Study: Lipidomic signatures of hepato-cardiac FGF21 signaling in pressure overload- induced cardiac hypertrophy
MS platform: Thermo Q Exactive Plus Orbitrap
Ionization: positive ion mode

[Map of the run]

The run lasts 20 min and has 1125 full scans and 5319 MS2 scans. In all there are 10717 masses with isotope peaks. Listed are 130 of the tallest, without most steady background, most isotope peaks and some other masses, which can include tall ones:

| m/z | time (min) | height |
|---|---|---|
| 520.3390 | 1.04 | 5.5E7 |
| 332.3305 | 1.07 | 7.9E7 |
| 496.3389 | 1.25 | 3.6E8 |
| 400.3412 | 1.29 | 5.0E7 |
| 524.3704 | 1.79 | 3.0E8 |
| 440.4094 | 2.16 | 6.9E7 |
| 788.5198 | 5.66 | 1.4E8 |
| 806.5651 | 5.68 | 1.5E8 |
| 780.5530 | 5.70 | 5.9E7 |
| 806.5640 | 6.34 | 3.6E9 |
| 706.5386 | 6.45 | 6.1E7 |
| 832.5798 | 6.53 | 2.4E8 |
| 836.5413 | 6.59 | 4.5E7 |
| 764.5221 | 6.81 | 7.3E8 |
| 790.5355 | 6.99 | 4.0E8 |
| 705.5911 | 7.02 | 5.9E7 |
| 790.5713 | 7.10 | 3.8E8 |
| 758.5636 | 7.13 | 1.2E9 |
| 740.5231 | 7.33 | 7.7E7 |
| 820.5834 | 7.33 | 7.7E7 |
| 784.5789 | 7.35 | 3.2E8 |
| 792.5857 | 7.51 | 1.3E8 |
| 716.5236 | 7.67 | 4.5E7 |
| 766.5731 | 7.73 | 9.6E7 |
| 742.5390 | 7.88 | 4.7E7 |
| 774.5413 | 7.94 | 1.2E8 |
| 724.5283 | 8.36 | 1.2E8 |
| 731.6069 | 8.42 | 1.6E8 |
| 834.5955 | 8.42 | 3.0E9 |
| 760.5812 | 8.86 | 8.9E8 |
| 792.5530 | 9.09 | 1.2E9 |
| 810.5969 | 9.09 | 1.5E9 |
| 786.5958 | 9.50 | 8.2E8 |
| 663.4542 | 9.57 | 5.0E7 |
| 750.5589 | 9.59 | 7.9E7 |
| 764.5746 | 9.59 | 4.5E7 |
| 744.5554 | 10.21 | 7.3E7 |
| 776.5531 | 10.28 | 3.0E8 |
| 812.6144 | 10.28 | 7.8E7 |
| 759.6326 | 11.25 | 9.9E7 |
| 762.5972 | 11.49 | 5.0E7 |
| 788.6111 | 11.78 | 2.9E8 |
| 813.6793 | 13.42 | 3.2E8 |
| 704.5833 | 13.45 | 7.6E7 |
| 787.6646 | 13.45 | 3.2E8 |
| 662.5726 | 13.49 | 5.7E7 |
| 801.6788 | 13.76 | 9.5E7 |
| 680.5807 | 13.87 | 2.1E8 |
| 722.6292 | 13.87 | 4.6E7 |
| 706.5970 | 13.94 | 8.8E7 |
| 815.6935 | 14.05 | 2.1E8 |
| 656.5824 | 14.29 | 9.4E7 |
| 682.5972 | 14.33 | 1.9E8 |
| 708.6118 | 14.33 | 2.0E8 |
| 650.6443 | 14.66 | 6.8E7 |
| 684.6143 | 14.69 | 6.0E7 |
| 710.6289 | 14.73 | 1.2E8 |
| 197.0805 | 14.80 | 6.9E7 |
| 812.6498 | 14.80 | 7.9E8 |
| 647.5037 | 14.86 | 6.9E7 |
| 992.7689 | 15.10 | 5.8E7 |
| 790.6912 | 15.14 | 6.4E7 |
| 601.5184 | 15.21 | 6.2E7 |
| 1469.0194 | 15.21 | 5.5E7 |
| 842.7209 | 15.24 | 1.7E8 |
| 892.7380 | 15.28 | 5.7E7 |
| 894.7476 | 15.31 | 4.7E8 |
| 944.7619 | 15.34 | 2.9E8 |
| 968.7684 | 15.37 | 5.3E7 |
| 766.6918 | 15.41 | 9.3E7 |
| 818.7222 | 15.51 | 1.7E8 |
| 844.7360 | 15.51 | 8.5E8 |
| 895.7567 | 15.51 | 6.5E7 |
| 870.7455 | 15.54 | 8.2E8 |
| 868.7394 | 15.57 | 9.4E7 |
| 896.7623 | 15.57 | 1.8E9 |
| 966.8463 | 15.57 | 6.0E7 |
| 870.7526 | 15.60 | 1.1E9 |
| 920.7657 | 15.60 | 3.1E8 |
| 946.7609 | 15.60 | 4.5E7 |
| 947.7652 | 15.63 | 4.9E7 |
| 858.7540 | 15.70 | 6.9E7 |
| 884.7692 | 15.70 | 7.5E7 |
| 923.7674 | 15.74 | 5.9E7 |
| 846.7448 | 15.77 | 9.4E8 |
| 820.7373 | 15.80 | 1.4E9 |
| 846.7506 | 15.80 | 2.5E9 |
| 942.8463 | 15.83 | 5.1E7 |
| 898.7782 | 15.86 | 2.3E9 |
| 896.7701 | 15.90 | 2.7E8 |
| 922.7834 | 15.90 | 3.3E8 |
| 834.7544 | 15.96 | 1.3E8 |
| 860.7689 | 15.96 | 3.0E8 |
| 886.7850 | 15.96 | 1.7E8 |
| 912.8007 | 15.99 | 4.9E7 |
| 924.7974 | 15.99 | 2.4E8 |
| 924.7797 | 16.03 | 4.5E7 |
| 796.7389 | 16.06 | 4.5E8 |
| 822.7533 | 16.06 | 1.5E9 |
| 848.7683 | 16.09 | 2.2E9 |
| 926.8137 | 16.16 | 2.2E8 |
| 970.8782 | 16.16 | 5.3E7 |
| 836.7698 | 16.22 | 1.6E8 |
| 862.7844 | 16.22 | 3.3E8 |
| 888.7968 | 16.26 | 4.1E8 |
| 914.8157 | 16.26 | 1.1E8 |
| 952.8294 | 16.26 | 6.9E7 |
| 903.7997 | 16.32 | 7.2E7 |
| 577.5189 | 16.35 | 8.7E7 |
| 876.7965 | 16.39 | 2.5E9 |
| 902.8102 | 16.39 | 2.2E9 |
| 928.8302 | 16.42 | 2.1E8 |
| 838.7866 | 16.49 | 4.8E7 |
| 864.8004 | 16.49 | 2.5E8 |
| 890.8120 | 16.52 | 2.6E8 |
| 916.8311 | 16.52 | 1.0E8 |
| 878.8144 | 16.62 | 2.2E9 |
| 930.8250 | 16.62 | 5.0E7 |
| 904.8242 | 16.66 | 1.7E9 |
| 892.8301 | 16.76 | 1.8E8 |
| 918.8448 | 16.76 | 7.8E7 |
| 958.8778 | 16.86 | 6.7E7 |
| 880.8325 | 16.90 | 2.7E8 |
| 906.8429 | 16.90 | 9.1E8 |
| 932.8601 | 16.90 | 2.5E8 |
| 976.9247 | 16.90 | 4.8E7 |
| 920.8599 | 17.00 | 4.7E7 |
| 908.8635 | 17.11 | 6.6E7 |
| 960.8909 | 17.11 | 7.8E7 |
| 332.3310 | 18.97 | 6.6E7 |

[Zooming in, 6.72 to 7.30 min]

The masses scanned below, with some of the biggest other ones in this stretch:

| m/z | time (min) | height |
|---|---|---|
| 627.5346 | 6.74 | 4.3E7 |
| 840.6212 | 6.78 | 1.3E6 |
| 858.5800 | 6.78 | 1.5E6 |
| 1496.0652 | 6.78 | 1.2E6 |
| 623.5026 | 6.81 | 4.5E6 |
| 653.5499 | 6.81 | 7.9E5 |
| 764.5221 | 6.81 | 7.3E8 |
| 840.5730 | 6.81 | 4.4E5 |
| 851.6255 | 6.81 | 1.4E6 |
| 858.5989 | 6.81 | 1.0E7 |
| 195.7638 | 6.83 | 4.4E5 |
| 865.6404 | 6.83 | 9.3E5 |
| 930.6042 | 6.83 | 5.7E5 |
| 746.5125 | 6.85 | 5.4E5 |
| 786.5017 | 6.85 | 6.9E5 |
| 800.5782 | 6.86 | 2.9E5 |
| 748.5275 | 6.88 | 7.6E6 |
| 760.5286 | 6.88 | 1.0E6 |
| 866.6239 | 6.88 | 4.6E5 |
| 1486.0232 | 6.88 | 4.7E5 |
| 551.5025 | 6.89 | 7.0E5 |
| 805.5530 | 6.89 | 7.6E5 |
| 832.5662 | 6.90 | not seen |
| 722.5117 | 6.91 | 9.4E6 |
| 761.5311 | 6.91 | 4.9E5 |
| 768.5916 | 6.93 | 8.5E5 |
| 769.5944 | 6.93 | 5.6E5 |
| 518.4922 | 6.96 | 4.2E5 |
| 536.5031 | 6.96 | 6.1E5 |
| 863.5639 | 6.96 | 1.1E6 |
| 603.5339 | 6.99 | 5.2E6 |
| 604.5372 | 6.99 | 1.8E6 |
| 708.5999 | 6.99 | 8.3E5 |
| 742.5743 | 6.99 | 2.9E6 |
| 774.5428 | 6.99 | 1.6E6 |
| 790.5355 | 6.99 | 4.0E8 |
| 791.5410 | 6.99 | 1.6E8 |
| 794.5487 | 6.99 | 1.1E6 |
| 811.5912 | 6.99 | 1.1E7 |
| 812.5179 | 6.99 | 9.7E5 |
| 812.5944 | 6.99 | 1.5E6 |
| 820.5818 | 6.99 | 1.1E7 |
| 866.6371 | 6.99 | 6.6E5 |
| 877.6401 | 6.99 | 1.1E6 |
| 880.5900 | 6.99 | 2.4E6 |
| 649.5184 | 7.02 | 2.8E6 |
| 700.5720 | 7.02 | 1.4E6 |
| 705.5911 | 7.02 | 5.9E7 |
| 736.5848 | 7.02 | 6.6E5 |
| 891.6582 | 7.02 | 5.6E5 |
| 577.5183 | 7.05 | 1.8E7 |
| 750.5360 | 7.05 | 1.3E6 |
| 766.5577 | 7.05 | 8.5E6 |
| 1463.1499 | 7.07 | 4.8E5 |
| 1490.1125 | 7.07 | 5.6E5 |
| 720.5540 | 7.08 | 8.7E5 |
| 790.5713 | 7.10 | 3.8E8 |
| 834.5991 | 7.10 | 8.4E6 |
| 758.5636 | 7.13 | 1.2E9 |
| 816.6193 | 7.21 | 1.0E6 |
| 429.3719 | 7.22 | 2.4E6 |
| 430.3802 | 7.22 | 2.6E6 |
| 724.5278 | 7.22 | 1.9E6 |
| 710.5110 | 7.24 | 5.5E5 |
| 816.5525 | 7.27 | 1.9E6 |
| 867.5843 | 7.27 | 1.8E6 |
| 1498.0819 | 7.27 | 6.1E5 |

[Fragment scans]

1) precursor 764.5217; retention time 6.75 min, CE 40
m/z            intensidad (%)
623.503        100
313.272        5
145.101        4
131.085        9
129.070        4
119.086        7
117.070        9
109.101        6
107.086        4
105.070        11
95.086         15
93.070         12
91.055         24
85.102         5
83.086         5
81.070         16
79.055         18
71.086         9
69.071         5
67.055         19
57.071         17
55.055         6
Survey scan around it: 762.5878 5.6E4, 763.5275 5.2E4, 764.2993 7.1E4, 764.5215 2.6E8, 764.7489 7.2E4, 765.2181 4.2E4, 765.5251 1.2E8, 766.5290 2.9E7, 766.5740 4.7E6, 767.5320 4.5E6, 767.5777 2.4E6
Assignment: Fragments are those of a phosphatidylethanolamine. Mass fits PE 38:6, C43H74NO8P, as [M+H]+. Only the total of carbons and double bonds is known.
Peak assignments:
  145.101 C11H13+
  131.085 C10H11+
  129.070 C10H9+
  119.086 C9H11+
  117.070 C9H9+
  109.101 C8H13+
  107.086 C8H11+
  105.070 C8H9+
  95.086 C7H11+
  93.070 C7H9+
  91.055 C7H7+
  85.102 C6H13+
  83.086 C6H11+
  81.070 C6H9+
  79.055 C6H7+
  71.086 C5H11+
  69.071 C5H9+
  67.055 C5H7+
  57.071 C4H9+
  55.055 C4H7+

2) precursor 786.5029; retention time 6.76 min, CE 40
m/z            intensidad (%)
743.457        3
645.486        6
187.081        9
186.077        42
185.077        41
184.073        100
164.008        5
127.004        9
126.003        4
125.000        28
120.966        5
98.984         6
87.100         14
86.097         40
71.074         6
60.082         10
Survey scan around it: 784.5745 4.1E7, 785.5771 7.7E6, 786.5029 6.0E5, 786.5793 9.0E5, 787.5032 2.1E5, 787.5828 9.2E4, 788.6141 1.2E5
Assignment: Comes out with scan 1, and the two masses fit one molecule, C43H74NO8P, as [M+H]+ there and [M+Na]+ here. That would make the ion C43H74NNaO8P+.
Peak assignments:
  186.077 C8H12NO4+
  86.097 C5H12N+
  60.082 C3H10N+

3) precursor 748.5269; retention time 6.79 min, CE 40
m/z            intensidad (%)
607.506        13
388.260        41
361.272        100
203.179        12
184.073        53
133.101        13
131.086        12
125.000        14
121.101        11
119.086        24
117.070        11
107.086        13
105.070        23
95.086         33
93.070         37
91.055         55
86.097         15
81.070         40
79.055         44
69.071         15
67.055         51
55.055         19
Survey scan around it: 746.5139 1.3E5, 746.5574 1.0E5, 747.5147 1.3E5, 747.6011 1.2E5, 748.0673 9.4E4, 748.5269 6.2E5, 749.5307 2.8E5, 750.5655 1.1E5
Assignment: Ion formula C43H75NO7P+; adduct and structure open. (p = 0.99).
Peak assignments:
  203.179 C15H23+
  184.073 C5H15NO4P+
  133.101 C10H13+
  131.086 C10H11+
  125.000 C2H6O4P+
  121.101 C9H13+
  119.086 C9H11+
  117.070 C9H9+
  107.086 C8H11+
  105.070 C8H9+
  95.086 C7H11+
  93.070 C7H9+
  91.055 C7H7+
  86.097 C5H12N+
  81.070 C6H9+
  79.055 C6H7+
  69.071 C5H9+
  67.055 C5H7+
  55.055 C4H7+

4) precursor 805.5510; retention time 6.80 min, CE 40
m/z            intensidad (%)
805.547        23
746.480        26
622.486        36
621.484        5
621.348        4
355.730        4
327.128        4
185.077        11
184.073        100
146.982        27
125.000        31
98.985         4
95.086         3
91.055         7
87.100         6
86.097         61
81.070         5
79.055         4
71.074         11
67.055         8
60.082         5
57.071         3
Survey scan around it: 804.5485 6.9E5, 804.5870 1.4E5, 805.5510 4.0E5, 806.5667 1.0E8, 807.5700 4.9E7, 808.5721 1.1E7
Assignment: Probably PC 38:7, C46H78NO8P, as [M+H]+. The selected precursor is its M+1 isotope peak. (p = 0.79)

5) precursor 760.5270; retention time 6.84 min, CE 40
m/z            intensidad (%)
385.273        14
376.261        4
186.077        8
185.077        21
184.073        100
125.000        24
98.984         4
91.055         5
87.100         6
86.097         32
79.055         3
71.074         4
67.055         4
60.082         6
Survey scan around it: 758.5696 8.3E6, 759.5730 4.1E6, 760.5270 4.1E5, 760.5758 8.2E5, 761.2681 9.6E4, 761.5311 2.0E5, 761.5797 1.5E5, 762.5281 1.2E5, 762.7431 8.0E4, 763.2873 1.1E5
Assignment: By mass alone: 86.097 C5H12N+, 60.082 C3H10N+. No formula scored well. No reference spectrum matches. The spectrum may be mixed.

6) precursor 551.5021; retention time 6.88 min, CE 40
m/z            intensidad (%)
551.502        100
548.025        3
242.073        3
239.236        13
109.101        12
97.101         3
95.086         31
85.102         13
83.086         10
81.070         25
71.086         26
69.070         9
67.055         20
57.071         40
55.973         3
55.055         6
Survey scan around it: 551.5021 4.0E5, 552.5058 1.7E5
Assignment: Best ion formula, uncertain: C35H67O4+.
Peak assignments:
  551.502 precursor
  109.101 C8H13+
  97.101 C7H13+
  95.086 C7H11+
  85.102 C6H13+
  83.086 C6H11+
  81.070 C6H9+
  71.086 C5H11+
  69.070 C5H9+
  67.055 C5H7+
  57.071 C4H9+
  55.055 C4H7+

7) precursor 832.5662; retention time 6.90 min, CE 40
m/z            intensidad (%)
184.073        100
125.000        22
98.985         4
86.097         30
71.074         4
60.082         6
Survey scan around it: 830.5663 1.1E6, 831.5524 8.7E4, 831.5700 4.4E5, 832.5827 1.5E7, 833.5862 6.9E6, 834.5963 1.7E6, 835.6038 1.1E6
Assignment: Best ion formula, uncertain: C44H83NO11P+. (p = 0.72). Likely class: Glycerophospholipids.
Peak assignments:
  184.073 C5H15NO4P+
  125.000 C2H6O4P+
  98.985 H4O4P+
  86.097 C5H12N+
  60.082 C3H10N+

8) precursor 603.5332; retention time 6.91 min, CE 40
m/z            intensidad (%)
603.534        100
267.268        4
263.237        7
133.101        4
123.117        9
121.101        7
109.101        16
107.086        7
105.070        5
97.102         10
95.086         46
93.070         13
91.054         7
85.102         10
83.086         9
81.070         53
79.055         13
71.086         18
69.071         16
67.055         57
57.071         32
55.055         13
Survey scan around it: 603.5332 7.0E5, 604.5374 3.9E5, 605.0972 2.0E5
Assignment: Likely formula C39H72O5 ([M+H-H2O]+, ion C39H71O4+). (p = 0.90).
Peak assignments:
  603.534 precursor
  267.268 C18H35O+
  263.237 C18H31O+
  133.101 C10H13+
  123.117 C9H15+
  121.101 C9H13+
  109.101 C8H13+
  107.086 C8H11+
  105.070 C8H9+
  97.102 C7H13+
  95.086 C7H11+
  93.070 C7H9+
  91.054 C7H7+
  85.102 C6H13+
  83.086 C6H11+
  81.070 C6H9+
  79.055 C6H7+
  71.086 C5H11+
  69.071 C5H9+
  67.055 C5H7+
  57.071 C4H9+
  55.055 C4H7+

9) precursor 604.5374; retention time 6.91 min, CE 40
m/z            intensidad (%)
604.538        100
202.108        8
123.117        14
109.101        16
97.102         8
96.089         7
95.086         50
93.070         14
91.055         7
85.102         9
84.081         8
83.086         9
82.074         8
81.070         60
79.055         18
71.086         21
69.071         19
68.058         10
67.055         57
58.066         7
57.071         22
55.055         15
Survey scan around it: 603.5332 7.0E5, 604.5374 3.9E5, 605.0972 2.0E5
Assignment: By mass alone: 123.117 C9H15+, 109.101 C8H13+, 97.102 C7H13+, 95.086 C7H11+, 93.070 C7H9+, 91.055 C7H7+, 85.102 C6H13+, 84.081 C5H10N+, 83.086 C6H11+, 81.070 C6H9+, 79.055 C6H7+, 71.086 C5H11+, 69.071 C5H9+, 67.055 C5H7+, 58.066 C3H8N+, 57.071 C4H9+, 55.055 C4H7+. No formula scored well. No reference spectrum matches.

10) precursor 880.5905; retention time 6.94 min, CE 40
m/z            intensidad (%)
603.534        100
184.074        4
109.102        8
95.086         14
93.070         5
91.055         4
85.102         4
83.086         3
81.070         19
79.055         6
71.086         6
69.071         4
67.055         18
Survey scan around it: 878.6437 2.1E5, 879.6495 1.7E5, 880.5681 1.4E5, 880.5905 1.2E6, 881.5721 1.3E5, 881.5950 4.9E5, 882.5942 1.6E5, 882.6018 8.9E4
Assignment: PI 36:2, C45H83O13P, [M+NH4]+; phosphatidylinositol by its class-specific fragments.
Peak assignments:
  603.534 C39H71O4+
  109.102 C8H13+
  95.086 C7H11+
  93.070 C7H9+
  81.070 C6H9+
  79.055 C6H7+
  71.086 C5H11+
  69.071 C5H9+
  67.055 C5H7+

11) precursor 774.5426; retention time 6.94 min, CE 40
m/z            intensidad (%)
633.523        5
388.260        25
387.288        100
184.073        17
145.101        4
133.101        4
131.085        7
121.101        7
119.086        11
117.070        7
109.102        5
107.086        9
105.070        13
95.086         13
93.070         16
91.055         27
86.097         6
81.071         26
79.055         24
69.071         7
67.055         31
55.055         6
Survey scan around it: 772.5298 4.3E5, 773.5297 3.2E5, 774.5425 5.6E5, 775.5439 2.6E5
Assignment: Ion formula C45H77NO7P+; adduct and structure open. (p = 0.92). Likely class: Glycerophospholipids.
Peak assignments:
  388.260 C20H39NO4P+
  184.073 C5H15NO4P+
  133.101 C10H13+
  131.085 C10H11+
  121.101 C9H13+
  119.086 C9H11+
  117.070 C9H9+
  109.102 C8H13+
  107.086 C8H11+
  105.070 C8H9+
  95.086 C7H11+
  93.070 C7H9+
  91.055 C7H7+
  86.097 C5H12N+
  81.071 C6H9+
  79.055 C6H7+
  69.071 C5H9+
  67.055 C5H7+
  55.055 C4H7+

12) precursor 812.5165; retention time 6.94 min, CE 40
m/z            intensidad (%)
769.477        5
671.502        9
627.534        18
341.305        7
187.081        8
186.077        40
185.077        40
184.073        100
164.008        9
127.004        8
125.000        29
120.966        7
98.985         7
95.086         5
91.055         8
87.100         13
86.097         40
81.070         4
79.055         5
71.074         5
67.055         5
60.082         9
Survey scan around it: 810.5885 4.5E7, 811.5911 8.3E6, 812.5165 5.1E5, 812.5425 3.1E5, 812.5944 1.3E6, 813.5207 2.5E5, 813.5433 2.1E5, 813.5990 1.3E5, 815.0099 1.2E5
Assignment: Best ion formula, uncertain: C45H76NNaO8P+. This ion alone may not settle the call. (p = 0.78) The spectrum may be mixed.
Peak assignments:
  769.477 C43H71NaO8P+ loss of C2H5N
  341.305 C21H41O3+
  186.077 C8H12NO4+
  164.008 C2H8NNaO4P+
  95.086 C7H11+
  91.055 C7H7+
  86.097 C5H12N+
  81.070 C6H9+
  79.055 C6H7+
  67.055 C5H7+
  60.082 C3H10N+

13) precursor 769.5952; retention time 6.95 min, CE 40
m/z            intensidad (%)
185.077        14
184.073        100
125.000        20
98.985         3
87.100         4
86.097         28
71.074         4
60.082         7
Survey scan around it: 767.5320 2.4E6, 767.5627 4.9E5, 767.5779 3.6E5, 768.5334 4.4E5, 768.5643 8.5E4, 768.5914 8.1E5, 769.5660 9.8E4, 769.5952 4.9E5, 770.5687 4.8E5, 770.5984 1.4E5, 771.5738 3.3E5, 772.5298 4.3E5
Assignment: Probably PC O-36:4, C44H82NO7P, as [M+H]+. The selected precursor is its M+1 isotope peak. (p = 0.89)

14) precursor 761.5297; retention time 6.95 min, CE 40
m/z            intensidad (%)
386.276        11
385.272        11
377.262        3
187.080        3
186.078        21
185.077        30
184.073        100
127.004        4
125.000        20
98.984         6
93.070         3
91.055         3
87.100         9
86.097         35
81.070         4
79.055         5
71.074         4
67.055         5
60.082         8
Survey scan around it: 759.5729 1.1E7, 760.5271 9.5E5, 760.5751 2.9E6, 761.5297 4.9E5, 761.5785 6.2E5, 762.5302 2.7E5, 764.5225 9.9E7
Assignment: By mass alone: 86.097 C5H12N+, 67.055 C5H7+, 60.082 C3H10N+. No formula scored well. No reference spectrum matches. The spectrum may be mixed.

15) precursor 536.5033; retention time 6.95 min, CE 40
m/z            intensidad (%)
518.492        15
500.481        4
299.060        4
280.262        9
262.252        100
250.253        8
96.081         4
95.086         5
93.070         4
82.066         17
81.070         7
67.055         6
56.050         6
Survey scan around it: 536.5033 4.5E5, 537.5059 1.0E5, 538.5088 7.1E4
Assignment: A weak lead: Cer 34:2;O2, C34H65NO3, [M+H]+. (p = 0.52).
Peak assignments:
  518.492 C34H64NO2+ loss of H2O
  262.252 C18H32N+
  250.253 C17H32N+
  95.086 C7H11+
  82.066 C5H8N+
  81.070 C6H9+
  67.055 C5H7+
  56.050 C3H6N+

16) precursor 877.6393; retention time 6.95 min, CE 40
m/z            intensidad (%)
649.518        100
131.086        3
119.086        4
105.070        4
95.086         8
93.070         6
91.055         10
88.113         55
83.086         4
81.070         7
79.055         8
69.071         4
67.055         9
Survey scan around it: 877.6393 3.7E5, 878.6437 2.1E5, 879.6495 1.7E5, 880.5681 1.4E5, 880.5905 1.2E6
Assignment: Best ion formula, uncertain: C49H90NaO11+. This ion alone may not settle the call.

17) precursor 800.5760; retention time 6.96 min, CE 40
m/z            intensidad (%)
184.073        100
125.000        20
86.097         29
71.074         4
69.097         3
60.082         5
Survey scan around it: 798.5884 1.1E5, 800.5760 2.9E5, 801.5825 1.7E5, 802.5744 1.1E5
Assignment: Best ion formula, uncertain: C44H83NO9P+. (p = 0.88). Likely class: Glycerophospholipids.
Peak assignments:
  184.073 C5H15NO4P+
  125.000 C2H6O4P+
  86.097 C5H12N+
  60.082 C3H10N+

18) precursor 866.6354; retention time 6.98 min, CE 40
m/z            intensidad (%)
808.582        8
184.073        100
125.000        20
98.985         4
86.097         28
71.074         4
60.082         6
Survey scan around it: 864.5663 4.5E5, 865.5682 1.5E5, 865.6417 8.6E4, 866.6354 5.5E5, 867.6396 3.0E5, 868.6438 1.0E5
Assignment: By mass alone: 86.097 C5H12N+, 60.082 C3H10N+. No formula scored well. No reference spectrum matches.

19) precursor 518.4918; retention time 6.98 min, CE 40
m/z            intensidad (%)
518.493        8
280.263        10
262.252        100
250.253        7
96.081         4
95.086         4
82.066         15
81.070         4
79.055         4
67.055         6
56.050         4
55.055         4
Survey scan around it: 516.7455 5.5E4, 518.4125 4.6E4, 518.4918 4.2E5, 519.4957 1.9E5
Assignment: Elutes with scan 15, and together they fit one molecule, C34H65NO3, as [M+H]+ there and [M+H-H2O]+ here. A weak lead: Cer 34:2;O2, C34H65NO3, [M+H-H2O]+. (p = 0.59).
Peak assignments:
  518.493 precursor
  280.263 C18H34NO+
  262.252 C18H32N+
  250.253 C17H32N+
  96.081 C6H10N+
  82.066 C5H8N+
  81.070 C6H9+
  79.055 C6H7+
  67.055 C5H7+

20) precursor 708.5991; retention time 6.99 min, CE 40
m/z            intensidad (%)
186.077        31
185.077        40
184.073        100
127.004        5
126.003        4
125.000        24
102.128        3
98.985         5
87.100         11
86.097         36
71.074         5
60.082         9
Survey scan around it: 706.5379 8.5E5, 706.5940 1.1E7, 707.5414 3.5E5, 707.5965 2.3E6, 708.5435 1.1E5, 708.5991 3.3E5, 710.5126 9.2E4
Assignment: By mass alone: 86.097 C5H12N+, 60.082 C3H10N+. No formula scored well. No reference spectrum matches.

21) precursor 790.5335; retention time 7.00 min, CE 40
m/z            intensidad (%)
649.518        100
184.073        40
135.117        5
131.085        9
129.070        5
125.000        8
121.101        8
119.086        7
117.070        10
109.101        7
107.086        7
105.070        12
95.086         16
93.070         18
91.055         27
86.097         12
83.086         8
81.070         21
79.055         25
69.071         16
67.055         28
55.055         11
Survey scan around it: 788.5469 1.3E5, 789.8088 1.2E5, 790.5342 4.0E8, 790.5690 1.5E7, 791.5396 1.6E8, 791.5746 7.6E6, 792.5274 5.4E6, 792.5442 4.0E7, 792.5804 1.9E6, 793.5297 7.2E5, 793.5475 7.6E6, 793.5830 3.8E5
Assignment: Ion formula C45H77NO8P+; adduct and structure open. (p = 1.00). Likely class: Glycerophospholipids.
Peak assignments:
  184.073 C5H15NO4P+
  135.117 C10H15+
  131.085 C10H11+
  129.070 C10H9+
  125.000 C2H6O4P+
  121.101 C9H13+
  119.086 C9H11+
  117.070 C9H9+
  109.101 C8H13+
  107.086 C8H11+
  105.070 C8H9+
  95.086 C7H11+
  93.070 C7H9+
  91.055 C7H7+
  86.097 C5H12N+
  83.086 C6H11+
  81.070 C6H9+
  79.055 C6H7+
  69.071 C5H9+
  67.055 C5H7+
  55.055 C4H7+

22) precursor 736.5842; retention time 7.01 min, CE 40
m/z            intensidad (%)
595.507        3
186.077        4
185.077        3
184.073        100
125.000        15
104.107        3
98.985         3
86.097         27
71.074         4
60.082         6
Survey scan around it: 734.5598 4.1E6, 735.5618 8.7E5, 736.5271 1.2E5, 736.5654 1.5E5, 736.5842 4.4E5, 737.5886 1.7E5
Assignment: A weak lead: PC O-32:0;O, C40H82NO8P, [M+H]+. (p = 0.66).
Peak assignments:
  184.073 C5H15NO4P+
  125.000 C2H6O4P+
  86.097 C5H12N+
  60.082 C3H10N+

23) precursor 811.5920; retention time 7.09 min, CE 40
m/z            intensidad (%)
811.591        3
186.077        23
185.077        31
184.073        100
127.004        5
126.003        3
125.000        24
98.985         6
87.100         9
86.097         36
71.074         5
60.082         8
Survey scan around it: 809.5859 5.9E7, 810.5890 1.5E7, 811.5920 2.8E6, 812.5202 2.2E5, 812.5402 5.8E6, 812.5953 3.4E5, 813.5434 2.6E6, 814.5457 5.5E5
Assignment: Best ion formula, uncertain: C43H85N2NaO8P+. This ion alone may not settle the call. (p = 0.85).
Peak assignments:
  811.591 precursor
  86.097 C5H12N+
  60.082 C3H10N+

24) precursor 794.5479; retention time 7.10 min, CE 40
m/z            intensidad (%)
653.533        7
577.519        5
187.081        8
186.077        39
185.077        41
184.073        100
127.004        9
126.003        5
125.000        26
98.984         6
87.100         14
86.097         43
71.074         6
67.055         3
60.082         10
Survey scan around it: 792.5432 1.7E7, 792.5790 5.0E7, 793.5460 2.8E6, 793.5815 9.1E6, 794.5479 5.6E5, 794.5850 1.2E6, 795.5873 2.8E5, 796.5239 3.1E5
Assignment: By mass alone: 86.097 C5H12N+, 60.082 C3H10N+. No formula scored well. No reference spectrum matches. The spectrum may be mixed.

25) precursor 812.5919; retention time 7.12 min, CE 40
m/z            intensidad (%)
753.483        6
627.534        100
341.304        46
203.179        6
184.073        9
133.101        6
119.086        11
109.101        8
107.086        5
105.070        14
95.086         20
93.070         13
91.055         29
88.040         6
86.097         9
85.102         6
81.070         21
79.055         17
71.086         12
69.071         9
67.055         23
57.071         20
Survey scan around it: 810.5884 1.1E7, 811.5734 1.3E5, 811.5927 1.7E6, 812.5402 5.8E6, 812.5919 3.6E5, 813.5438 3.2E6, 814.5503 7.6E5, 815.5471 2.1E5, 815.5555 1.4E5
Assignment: By mass alone: 133.101 C10H13+, 119.086 C9H11+, 109.101 C8H13+, 107.086 C8H11+, 105.070 C8H9+, 95.086 C7H11+, 93.070 C7H9+, 91.055 C7H7+, 88.040 C3H6NO2+, 86.097 C5H12N+, 85.102 C6H13+, 81.070 C6H9+, 79.055 C6H7+, 71.086 C5H11+, 69.071 C5H9+, 67.055 C5H7+, 57.071 C4H9+. No formula scored well. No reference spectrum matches. The spectrum may be mixed.

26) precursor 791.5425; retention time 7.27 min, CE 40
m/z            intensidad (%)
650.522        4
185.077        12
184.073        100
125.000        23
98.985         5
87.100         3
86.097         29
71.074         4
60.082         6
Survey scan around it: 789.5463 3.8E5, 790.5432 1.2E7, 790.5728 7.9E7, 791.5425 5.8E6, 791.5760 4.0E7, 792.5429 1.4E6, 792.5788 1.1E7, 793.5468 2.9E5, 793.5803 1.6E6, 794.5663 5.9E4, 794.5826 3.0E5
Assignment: Best ion formula, uncertain: C45H77NO8P+. The spectrum may be mixed.

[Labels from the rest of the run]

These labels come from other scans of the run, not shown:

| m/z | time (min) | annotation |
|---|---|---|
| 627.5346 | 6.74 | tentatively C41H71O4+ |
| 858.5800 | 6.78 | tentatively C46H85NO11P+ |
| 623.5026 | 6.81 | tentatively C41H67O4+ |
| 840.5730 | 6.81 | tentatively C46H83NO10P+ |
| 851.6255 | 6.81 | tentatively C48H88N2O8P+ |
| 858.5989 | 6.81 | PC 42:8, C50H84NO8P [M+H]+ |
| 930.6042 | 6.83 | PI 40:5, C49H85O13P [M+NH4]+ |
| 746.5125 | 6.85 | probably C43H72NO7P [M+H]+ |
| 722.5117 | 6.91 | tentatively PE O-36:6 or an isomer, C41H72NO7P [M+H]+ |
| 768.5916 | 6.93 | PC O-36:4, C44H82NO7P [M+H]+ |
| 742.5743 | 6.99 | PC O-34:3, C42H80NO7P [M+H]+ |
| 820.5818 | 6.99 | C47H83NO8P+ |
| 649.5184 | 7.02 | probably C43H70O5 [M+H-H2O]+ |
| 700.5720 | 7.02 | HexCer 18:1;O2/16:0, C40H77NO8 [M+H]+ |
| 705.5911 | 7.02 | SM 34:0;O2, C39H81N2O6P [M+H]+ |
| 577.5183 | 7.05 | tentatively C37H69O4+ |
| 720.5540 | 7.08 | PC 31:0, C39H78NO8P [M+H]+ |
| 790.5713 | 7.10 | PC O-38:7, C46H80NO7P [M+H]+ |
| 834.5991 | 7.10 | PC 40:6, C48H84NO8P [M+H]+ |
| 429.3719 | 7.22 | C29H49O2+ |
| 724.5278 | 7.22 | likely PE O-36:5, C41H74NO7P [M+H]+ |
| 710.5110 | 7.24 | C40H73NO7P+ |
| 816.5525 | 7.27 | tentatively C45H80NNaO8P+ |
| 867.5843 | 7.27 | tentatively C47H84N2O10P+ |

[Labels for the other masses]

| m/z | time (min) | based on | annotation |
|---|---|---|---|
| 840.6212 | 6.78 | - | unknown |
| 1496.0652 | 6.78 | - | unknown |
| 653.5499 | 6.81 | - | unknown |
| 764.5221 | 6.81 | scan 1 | PE 38:6, C43H74NO8P [M+H]+ |
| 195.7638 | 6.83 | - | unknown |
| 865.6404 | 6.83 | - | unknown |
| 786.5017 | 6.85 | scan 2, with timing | probably [M+Na]+ of the molecule that gives 764.5221 (PE 38:6) |
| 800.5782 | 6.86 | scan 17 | tentatively C44H83NO9P+ |
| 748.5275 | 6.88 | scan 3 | C43H75NO7P+ |
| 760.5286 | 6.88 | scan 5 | unknown |
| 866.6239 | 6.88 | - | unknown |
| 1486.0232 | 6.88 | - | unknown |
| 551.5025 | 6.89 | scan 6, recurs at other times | tentatively C35H67O4+ (perhaps background, or a peak's tail) |
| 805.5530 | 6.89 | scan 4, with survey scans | probably an isotope peak of 804.5492 |
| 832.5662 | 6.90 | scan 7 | tentatively C44H83NO11P+ (not in the survey scan, so doubtful) |
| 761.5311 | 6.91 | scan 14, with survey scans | probably an isotope peak of 760.5286 |
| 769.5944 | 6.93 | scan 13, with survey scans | probably an isotope peak of 768.5916 |
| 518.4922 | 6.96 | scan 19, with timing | probably [M+H-H2O]+ of the molecule that gives 536.5031 (tentatively Cer 34:2;O2) |
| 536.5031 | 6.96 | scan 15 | tentatively Cer 34:2;O2, C34H65NO3 [M+H]+ |
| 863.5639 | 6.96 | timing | probably [M+H]+ of the molecule that gives 880.5900 (PI 36:2) |
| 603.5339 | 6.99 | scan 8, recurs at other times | probably C39H72O5 [M+H-H2O]+ (perhaps background, or a peak's tail) |
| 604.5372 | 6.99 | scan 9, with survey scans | probably an isotope peak of 603.5339 |
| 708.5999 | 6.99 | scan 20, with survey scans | probably an isotope peak of 705.5911 |
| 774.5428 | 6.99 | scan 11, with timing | C45H77NO7P+, though it may just be [M+K]+ of the molecule that gives 736.5848 (tentatively PC O-32:0;O) |
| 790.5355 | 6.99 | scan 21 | C45H77NO8P+ |
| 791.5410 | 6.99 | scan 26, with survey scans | probably an isotope peak of 790.5355 |
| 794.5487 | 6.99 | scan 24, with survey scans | probably an isotope peak of 790.5355 |
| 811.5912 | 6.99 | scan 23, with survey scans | probably an isotope peak of 808.5818, and not the ion that its scan alone suggests |
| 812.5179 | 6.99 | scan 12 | tentatively C45H76NNaO8P+ (the spectrum may be mixed) |
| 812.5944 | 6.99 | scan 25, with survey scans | probably an isotope peak of 808.5818 |
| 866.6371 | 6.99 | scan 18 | unknown |
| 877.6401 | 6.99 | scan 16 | tentatively C49H90NaO11+ |
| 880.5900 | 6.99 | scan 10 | PI 36:2, C45H83O13P [M+NH4]+ |
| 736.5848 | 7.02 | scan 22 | tentatively PC O-32:0;O, C40H82NO8P [M+H]+ |
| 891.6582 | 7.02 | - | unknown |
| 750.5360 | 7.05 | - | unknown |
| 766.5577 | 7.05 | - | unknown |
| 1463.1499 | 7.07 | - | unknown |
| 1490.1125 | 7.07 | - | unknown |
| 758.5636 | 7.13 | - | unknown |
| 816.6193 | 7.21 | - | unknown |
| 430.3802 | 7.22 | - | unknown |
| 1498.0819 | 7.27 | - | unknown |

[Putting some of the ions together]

- At 6.81 min, 2 masses probably come from one molecule, PE 38:6 (C43H74NO8P): 764.5221 [M+H]+ and 786.5017 [M+Na]+.
- At 6.96 min, 2 masses probably come from one molecule, tentatively Cer 34:2;O2 (C34H65NO3): 536.5031 [M+H]+ and 518.4922 [M+H-H2O]+.
- At 6.99 min, 2 masses probably come from one molecule, PI 36:2 (C45H83O13P): 880.5900 [M+NH4]+ and 863.5639 [M+H]+.